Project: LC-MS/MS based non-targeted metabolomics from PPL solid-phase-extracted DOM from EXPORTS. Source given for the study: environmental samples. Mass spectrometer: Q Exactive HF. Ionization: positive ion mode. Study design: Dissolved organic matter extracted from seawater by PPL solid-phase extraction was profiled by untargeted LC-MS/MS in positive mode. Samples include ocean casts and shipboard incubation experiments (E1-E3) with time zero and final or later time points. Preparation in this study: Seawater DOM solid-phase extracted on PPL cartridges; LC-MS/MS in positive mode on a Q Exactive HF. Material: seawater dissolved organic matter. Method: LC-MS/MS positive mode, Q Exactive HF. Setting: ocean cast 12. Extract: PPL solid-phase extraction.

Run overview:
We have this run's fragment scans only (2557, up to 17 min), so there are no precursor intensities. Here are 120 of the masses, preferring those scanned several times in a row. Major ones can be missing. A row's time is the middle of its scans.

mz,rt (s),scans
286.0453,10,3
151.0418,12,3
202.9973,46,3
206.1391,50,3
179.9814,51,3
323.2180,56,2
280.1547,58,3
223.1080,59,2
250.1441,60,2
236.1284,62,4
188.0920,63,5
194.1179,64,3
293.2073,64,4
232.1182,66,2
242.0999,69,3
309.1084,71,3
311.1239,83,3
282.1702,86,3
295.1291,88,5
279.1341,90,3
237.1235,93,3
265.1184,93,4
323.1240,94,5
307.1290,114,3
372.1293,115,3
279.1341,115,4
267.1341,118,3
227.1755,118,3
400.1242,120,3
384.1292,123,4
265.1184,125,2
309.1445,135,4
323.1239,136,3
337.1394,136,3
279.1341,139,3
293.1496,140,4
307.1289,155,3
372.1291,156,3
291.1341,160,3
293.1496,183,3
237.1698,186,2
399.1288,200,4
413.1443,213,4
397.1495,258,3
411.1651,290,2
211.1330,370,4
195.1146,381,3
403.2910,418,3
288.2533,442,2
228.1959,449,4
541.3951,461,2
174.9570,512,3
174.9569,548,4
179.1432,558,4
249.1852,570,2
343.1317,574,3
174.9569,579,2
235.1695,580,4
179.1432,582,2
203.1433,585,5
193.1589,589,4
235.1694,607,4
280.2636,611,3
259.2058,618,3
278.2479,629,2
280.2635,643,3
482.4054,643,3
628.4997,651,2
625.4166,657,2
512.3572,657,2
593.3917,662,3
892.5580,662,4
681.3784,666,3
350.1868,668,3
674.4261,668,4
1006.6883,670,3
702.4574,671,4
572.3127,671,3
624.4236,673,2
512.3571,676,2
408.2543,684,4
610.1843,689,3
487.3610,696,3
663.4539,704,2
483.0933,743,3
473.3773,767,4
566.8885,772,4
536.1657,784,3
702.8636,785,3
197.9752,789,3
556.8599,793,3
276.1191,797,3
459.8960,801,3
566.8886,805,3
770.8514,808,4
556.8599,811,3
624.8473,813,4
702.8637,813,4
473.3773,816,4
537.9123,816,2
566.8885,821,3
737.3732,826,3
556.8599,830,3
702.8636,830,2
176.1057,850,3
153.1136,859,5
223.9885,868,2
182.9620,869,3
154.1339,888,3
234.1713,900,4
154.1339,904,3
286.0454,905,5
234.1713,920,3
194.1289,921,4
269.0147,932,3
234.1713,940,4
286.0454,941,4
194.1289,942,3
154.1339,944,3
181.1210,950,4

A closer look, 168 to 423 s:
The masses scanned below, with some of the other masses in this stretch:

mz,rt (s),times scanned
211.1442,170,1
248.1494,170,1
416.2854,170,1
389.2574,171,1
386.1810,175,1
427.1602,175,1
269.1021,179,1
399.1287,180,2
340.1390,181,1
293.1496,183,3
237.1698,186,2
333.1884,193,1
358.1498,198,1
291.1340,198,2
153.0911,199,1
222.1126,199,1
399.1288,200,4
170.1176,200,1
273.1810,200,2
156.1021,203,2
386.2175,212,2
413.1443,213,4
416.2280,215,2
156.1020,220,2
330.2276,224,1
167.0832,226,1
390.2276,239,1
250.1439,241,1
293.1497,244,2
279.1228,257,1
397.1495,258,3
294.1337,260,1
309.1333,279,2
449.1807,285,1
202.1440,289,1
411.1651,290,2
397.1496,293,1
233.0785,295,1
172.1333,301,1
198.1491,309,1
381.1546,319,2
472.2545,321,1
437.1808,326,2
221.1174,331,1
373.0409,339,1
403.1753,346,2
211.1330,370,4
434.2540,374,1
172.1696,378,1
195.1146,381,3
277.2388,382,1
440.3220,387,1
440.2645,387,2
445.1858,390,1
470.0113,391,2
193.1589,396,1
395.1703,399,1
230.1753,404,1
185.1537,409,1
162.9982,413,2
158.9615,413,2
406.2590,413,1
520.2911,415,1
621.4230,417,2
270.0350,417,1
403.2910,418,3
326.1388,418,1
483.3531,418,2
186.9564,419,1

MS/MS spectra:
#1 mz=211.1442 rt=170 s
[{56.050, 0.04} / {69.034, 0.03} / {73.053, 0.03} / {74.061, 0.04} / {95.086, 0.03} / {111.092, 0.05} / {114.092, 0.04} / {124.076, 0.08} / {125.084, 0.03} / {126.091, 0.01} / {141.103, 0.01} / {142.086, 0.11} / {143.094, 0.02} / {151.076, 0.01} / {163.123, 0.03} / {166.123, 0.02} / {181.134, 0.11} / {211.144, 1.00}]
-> Ion formula probably C11H19N2O2+.
Peak assignments:
- 56.050 C3H6N+
- 69.034 C4H5O+
- 74.061 C3H8NO+
- 95.086 C7H11+
- 111.092 C6H11N2+
- 114.092 C6H12NO+ (loss of C5H7NO)
- 124.076 C7H10NO+ (loss of C4H9NO)
- 126.091 C7H12NO+ (loss of C4H7NO)
- 141.103 C7H13N2O+ (loss of C4H6O)
- 142.086 C7H12NO2+ (loss of C4H7N)
- 151.076 C9H11O2+ (loss of C2H8N2)
- 163.123 C10H15N2+ (loss of CH4O2)
- 166.123 C10H16NO+ (loss of CH3NO)
- 181.134 C10H17N2O+ (loss of CH2O)
- 211.144 C11H19N2O2+ (precursor)

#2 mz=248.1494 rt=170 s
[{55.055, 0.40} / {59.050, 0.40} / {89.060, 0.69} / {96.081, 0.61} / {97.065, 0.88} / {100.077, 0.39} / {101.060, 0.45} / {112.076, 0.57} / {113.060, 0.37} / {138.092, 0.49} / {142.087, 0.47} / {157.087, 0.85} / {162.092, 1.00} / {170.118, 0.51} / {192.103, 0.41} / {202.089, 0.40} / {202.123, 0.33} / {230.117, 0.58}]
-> Ion C11H22NO5+, likely [M+H]+ of C11H21NO5; structure open.
Peak assignments:
- 55.055 C4H7+
- 59.050 C3H7O+
- 89.060 C4H9O2+
- 96.081 C6H10N+
- 97.065 C6H9O+
- 100.077 C5H10NO+
- 101.060 C5H9O2+
- 112.076 C6H10NO+
- 113.060 C6H9O2+
- 138.092 C8H12NO+
- 142.087 C7H12NO2+
- 157.087 C8H13O3+ (loss of C3H9NO2)
- 162.092 C10H12NO+
- 170.118 C9H16NO2+ (loss of C2H6O3)

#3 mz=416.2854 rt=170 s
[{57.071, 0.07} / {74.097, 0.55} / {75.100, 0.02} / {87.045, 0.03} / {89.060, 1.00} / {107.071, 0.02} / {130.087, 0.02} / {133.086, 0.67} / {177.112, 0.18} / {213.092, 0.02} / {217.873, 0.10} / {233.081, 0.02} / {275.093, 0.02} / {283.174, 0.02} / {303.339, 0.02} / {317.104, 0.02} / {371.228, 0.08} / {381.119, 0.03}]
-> Ion formula probably C18H42NO9+.
Peak assignments:
- 57.071 C4H9+
- 89.060 C4H9O2+
- 133.086 C6H13O3+
- 177.112 C8H17O4+
- 371.228 C16H35O9+ (loss of C2H7N)

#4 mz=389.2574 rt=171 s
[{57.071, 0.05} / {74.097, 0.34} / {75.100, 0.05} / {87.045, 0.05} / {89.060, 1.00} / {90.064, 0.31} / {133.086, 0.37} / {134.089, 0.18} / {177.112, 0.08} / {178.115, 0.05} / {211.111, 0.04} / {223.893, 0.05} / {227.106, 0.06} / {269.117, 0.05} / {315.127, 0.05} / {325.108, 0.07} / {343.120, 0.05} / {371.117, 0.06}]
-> Ion formula probably C16H38NO9+. What was isolated is the M+1 isotope of that ion.

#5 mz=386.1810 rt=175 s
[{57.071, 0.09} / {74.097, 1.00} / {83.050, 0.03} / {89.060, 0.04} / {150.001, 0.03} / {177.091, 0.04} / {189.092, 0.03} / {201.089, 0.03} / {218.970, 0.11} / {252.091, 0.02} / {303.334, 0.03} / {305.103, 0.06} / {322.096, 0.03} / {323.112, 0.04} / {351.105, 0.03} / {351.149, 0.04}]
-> Ion formula probably C18H28NO8+.
Peak assignments:
- 57.071 C4H9+
- 74.097 C4H12N+
- 89.060 C4H9O2+
- 305.103 C16H17O6+

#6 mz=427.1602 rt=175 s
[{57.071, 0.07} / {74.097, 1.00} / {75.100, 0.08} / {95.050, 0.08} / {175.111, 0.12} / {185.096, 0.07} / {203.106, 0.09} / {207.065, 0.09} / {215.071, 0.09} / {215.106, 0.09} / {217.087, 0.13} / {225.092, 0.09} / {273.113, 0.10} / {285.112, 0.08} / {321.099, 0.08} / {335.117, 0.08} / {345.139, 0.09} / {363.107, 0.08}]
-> Ion formula probably C20H27O10+. Another ion of the same compound would help confirm this. Much of the strong signal is not assigned to this ion.

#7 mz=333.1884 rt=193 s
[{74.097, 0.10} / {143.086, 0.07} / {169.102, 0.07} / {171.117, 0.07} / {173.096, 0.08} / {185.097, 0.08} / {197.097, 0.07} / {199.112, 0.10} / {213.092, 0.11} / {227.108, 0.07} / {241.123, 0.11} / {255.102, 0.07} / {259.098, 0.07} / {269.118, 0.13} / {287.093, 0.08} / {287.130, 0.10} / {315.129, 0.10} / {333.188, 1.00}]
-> Probably not a sample metabolite as such: calcium adduct ion, CaC14H33N2O2S+.

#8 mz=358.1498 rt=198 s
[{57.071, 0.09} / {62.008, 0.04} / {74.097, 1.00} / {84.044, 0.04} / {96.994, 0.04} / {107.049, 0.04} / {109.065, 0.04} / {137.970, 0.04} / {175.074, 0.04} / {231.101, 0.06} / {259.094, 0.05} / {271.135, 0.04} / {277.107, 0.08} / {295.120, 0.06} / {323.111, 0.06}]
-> Ion formula probably C16H24NO8+.
Peak assignments:
- 57.071 C4H9+
- 107.049 C7H7O+
- 109.065 C7H9O+
- 231.101 C14H15O3+

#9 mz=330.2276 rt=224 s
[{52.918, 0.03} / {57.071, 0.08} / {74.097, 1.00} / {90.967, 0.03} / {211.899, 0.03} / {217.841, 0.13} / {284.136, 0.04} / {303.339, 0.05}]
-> Ion formula probably C17H32NO5+.
Peak assignments:
- 57.071 C4H9+
- 74.097 C4H12N+

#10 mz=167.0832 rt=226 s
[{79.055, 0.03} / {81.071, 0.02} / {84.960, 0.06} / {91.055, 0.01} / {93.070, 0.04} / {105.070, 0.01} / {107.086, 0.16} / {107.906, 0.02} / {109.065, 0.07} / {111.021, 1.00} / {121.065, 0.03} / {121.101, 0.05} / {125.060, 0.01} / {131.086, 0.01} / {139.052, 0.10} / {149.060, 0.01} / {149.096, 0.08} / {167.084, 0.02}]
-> Ion formula probably C6H16O3P+.
Peak assignments:
- 111.021 C2H8O3P+ (loss of C4H8)
- 139.052 C4H12O3P+ (loss of C2H4)
- 167.084 C6H16O3P+ (precursor)

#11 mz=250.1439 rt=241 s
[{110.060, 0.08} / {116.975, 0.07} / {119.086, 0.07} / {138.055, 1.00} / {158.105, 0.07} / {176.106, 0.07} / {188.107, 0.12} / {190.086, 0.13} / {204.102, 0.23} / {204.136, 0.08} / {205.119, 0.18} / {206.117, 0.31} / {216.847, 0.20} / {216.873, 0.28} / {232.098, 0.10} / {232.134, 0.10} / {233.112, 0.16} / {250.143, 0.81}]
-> Ion formula probably C14H20NO3+. This spectrum alone may not be enough to confirm it.
Peak assignments:
- 110.060 C6H8NO+
- 119.086 C9H11+
- 138.055 C7H8NO2+
- 188.107 C12H14NO+ (loss of C2H6O2)
- 190.086 C11H12NO2+ (loss of C3H8O)
- 204.102 C12H14NO2+ (loss of C2H6O)
- 232.134 C14H18NO2+ (loss of H2O)
- 250.143 C14H20NO3+ (precursor)

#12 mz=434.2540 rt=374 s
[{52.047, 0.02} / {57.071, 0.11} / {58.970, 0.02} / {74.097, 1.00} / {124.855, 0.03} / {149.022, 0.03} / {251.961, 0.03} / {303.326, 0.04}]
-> Formula candidates: C24H36NO6+, score 0.35. Fragments with one fitting formula: 74.097 C4H12N+.

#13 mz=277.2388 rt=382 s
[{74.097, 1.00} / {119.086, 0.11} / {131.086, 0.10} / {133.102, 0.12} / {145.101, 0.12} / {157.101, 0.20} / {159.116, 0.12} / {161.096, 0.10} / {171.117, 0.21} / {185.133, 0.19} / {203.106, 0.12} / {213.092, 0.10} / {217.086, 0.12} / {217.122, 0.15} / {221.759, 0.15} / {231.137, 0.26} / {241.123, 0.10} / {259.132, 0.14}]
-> Formula candidates: C16H29N4+, score 0.08. Fragments with one fitting formula: 74.097 C4H12N+.

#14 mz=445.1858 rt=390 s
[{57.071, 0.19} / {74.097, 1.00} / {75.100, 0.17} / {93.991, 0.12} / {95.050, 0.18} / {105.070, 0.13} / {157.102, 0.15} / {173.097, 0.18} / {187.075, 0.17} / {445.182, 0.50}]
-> Fragments with one fitting formula: 157.102 C12H13+, 95.050 C6H7O+, 74.097 C4H12N+, 57.071 C4H9+.

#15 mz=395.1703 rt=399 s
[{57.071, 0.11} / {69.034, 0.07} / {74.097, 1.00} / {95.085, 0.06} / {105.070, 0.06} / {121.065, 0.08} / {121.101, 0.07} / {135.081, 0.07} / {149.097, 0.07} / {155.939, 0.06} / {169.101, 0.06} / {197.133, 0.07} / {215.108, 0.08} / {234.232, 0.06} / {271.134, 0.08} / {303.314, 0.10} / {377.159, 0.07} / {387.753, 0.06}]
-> Ion formula probably C20H27O8+. Much of the strong signal is not assigned to this ion.

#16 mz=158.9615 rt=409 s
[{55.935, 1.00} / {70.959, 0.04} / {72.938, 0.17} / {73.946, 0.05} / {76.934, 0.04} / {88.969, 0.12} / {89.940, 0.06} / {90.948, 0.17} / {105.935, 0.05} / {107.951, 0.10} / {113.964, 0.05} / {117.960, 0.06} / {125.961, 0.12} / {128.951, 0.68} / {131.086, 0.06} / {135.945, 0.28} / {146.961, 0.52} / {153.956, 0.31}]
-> Likely salt cluster ion.

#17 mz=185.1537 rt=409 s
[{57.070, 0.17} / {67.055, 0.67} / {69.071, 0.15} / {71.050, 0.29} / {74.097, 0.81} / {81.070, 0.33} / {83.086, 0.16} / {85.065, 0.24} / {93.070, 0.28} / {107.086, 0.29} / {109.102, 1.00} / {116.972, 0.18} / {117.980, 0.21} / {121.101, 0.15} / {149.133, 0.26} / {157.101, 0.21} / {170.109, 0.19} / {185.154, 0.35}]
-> Ion C11H21O2+, likely [M+H]+ of C11H20O2; structure open.
Peak assignments:
- 57.070 C4H9+
- 67.055 C5H7+
- 69.071 C5H9+
- 71.050 C4H7O+
- 81.070 C6H9+
- 83.086 C6H11+
- 85.065 C5H9O+
- 93.070 C7H9+
- 107.086 C8H11+
- 109.102 C8H13+ (loss of C3H8O2)
- 121.101 C9H13+
- 149.133 C11H17+ (loss of 2 H2O)
- 185.154 C11H21O2+ (precursor)

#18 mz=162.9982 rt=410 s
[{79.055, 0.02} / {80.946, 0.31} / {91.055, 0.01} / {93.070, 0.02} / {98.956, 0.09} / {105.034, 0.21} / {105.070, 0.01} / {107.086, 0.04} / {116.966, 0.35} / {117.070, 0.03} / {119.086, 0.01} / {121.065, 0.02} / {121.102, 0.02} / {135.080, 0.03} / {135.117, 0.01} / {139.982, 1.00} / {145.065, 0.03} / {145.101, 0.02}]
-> Likely inorganic or metal-containing ion. A better scan would help confirm this.

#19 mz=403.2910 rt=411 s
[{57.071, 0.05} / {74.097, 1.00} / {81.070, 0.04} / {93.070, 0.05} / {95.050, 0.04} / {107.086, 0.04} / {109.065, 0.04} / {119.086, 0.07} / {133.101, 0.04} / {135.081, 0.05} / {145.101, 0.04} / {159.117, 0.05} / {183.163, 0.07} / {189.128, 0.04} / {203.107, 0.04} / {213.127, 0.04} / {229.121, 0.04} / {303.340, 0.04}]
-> Fragments with one fitting formula: 159.117 C12H15+, 119.086 C9H11+, 74.097 C4H12N+.

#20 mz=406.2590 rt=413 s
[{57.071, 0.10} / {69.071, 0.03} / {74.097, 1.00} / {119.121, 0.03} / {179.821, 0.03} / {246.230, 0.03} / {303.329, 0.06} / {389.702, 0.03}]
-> Formula candidates: C23H36NO5+, score 0.57. Under C23H36NO5+: fragment formulas: 74.097 C4H12N+, 57.071 C4H9+.

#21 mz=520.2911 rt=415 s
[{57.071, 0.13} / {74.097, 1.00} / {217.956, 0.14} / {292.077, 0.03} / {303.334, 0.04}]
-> Fragments with one fitting formula: 74.097 C4H12N+, 57.071 C4H9+.

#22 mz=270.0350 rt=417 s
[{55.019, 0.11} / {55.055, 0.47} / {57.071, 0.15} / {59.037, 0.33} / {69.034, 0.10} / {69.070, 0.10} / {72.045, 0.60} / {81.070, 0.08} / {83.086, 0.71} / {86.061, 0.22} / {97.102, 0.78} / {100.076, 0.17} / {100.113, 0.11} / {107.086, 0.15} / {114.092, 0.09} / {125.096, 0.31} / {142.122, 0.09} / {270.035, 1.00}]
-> Fragments with one fitting formula: 72.045 C3H6NO+, 69.070 C5H9+, 57.071 C4H9+.

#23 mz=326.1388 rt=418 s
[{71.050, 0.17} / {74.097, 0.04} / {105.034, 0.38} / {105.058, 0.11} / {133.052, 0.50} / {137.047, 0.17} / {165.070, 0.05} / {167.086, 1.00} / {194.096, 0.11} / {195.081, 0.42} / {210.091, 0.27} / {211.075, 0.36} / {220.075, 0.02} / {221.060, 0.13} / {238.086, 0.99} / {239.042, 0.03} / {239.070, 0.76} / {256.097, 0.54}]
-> Ion C19H20NO4+, likely [M+H]+ of C19H19NO4; structure open.
Peak assignments:
- 71.050 C4H7O+
- 74.097 C4H12N+
- 105.034 C7H5O+
- 105.058 C7H7N+•
- 133.052 C8H7NO+•
- 137.047 C7H7NO2+•
- 165.070 C13H9+
- 167.086 C13H11+
- 194.096 C14H12N+
- 195.081 C14H11O+
- 210.091 C14H12NO+
- 211.075 C14H11O2+
- 221.060 C15H9O2+
- 238.086 C15H12NO2+ (loss of C4H8O2)
- 239.070 C15H11O3+ (loss of C4H9NO)
- 256.097 C15H14NO3+ (loss of C4H6O)

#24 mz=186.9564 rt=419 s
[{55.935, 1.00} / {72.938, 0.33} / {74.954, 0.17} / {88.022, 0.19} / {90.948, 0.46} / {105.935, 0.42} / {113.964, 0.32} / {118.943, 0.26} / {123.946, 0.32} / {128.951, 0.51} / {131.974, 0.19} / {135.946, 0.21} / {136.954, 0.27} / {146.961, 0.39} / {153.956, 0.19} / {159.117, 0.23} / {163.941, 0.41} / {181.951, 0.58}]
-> Likely inorganic or metal-containing ion.

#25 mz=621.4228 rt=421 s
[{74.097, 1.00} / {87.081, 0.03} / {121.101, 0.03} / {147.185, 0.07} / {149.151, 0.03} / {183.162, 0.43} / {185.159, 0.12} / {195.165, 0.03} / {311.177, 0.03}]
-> Formula candidates: C33H57N4O7+, score 0.14. Fragments with one fitting formula: 74.097 C4H12N+.

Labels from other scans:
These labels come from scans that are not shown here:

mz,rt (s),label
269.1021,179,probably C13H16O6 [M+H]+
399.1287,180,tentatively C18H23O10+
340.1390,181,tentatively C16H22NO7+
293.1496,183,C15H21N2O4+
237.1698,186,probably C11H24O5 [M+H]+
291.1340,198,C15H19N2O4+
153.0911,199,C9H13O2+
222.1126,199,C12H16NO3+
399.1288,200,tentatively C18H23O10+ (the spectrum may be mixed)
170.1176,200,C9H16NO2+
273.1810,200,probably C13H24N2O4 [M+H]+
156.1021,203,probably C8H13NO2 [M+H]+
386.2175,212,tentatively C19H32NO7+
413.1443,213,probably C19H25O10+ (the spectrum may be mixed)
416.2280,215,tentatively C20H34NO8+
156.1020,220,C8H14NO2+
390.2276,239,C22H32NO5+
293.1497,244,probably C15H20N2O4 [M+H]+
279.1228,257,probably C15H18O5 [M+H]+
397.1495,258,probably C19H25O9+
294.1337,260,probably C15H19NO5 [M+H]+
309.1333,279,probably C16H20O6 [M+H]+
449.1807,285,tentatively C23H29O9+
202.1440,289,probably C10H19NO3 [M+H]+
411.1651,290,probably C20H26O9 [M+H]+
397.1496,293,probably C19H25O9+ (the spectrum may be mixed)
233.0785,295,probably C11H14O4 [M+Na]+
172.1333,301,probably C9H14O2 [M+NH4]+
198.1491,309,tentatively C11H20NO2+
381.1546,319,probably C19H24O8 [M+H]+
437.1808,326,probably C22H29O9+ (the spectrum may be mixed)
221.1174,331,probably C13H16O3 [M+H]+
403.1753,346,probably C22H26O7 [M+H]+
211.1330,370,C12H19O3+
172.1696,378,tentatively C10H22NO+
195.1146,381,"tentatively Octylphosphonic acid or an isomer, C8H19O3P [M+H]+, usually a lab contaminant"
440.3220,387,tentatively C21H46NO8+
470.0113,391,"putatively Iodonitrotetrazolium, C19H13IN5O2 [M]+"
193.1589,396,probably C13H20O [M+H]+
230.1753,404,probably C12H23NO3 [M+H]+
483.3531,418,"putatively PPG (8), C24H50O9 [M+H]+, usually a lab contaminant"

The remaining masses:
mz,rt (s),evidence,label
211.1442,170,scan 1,tentatively C11H19N2O2+
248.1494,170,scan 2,probably C11H21NO5 [M+H]+
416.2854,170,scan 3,"tentatively C18H42NO9+, in a PEG-type series, so probably a contaminant"
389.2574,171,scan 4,perhaps an isotope peak of C16H38NO9+
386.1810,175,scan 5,tentatively C18H28NO8+
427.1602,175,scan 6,tentatively C20H27O10+ (the spectrum may be mixed)
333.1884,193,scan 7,probably a calcium adduct ion
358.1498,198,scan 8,tentatively C16H24NO8+
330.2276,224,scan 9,tentatively C17H32NO5+
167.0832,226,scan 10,tentatively C6H16O3P+
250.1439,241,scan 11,tentatively C14H20NO3+
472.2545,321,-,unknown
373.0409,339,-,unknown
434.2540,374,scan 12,unknown
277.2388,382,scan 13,unknown
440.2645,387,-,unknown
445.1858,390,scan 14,unknown
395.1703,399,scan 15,tentatively C20H27O8+ (the spectrum may be mixed)
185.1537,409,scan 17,probably C11H20O2 [M+H]+
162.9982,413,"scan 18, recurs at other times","probably an inorganic or metal-containing ion (perhaps background, or a peak's tail)"
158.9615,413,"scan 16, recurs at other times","probably a salt cluster ion (perhaps background, or a peak's tail)"
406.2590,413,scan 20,unknown
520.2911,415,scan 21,unknown
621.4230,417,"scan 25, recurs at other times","unknown (perhaps background, or a peak's tail)"
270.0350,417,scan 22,unknown
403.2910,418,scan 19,unknown
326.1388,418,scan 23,probably C19H19NO4 [M+H]+
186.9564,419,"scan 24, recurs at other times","probably an inorganic or metal-containing ion (perhaps background, or a peak's tail)"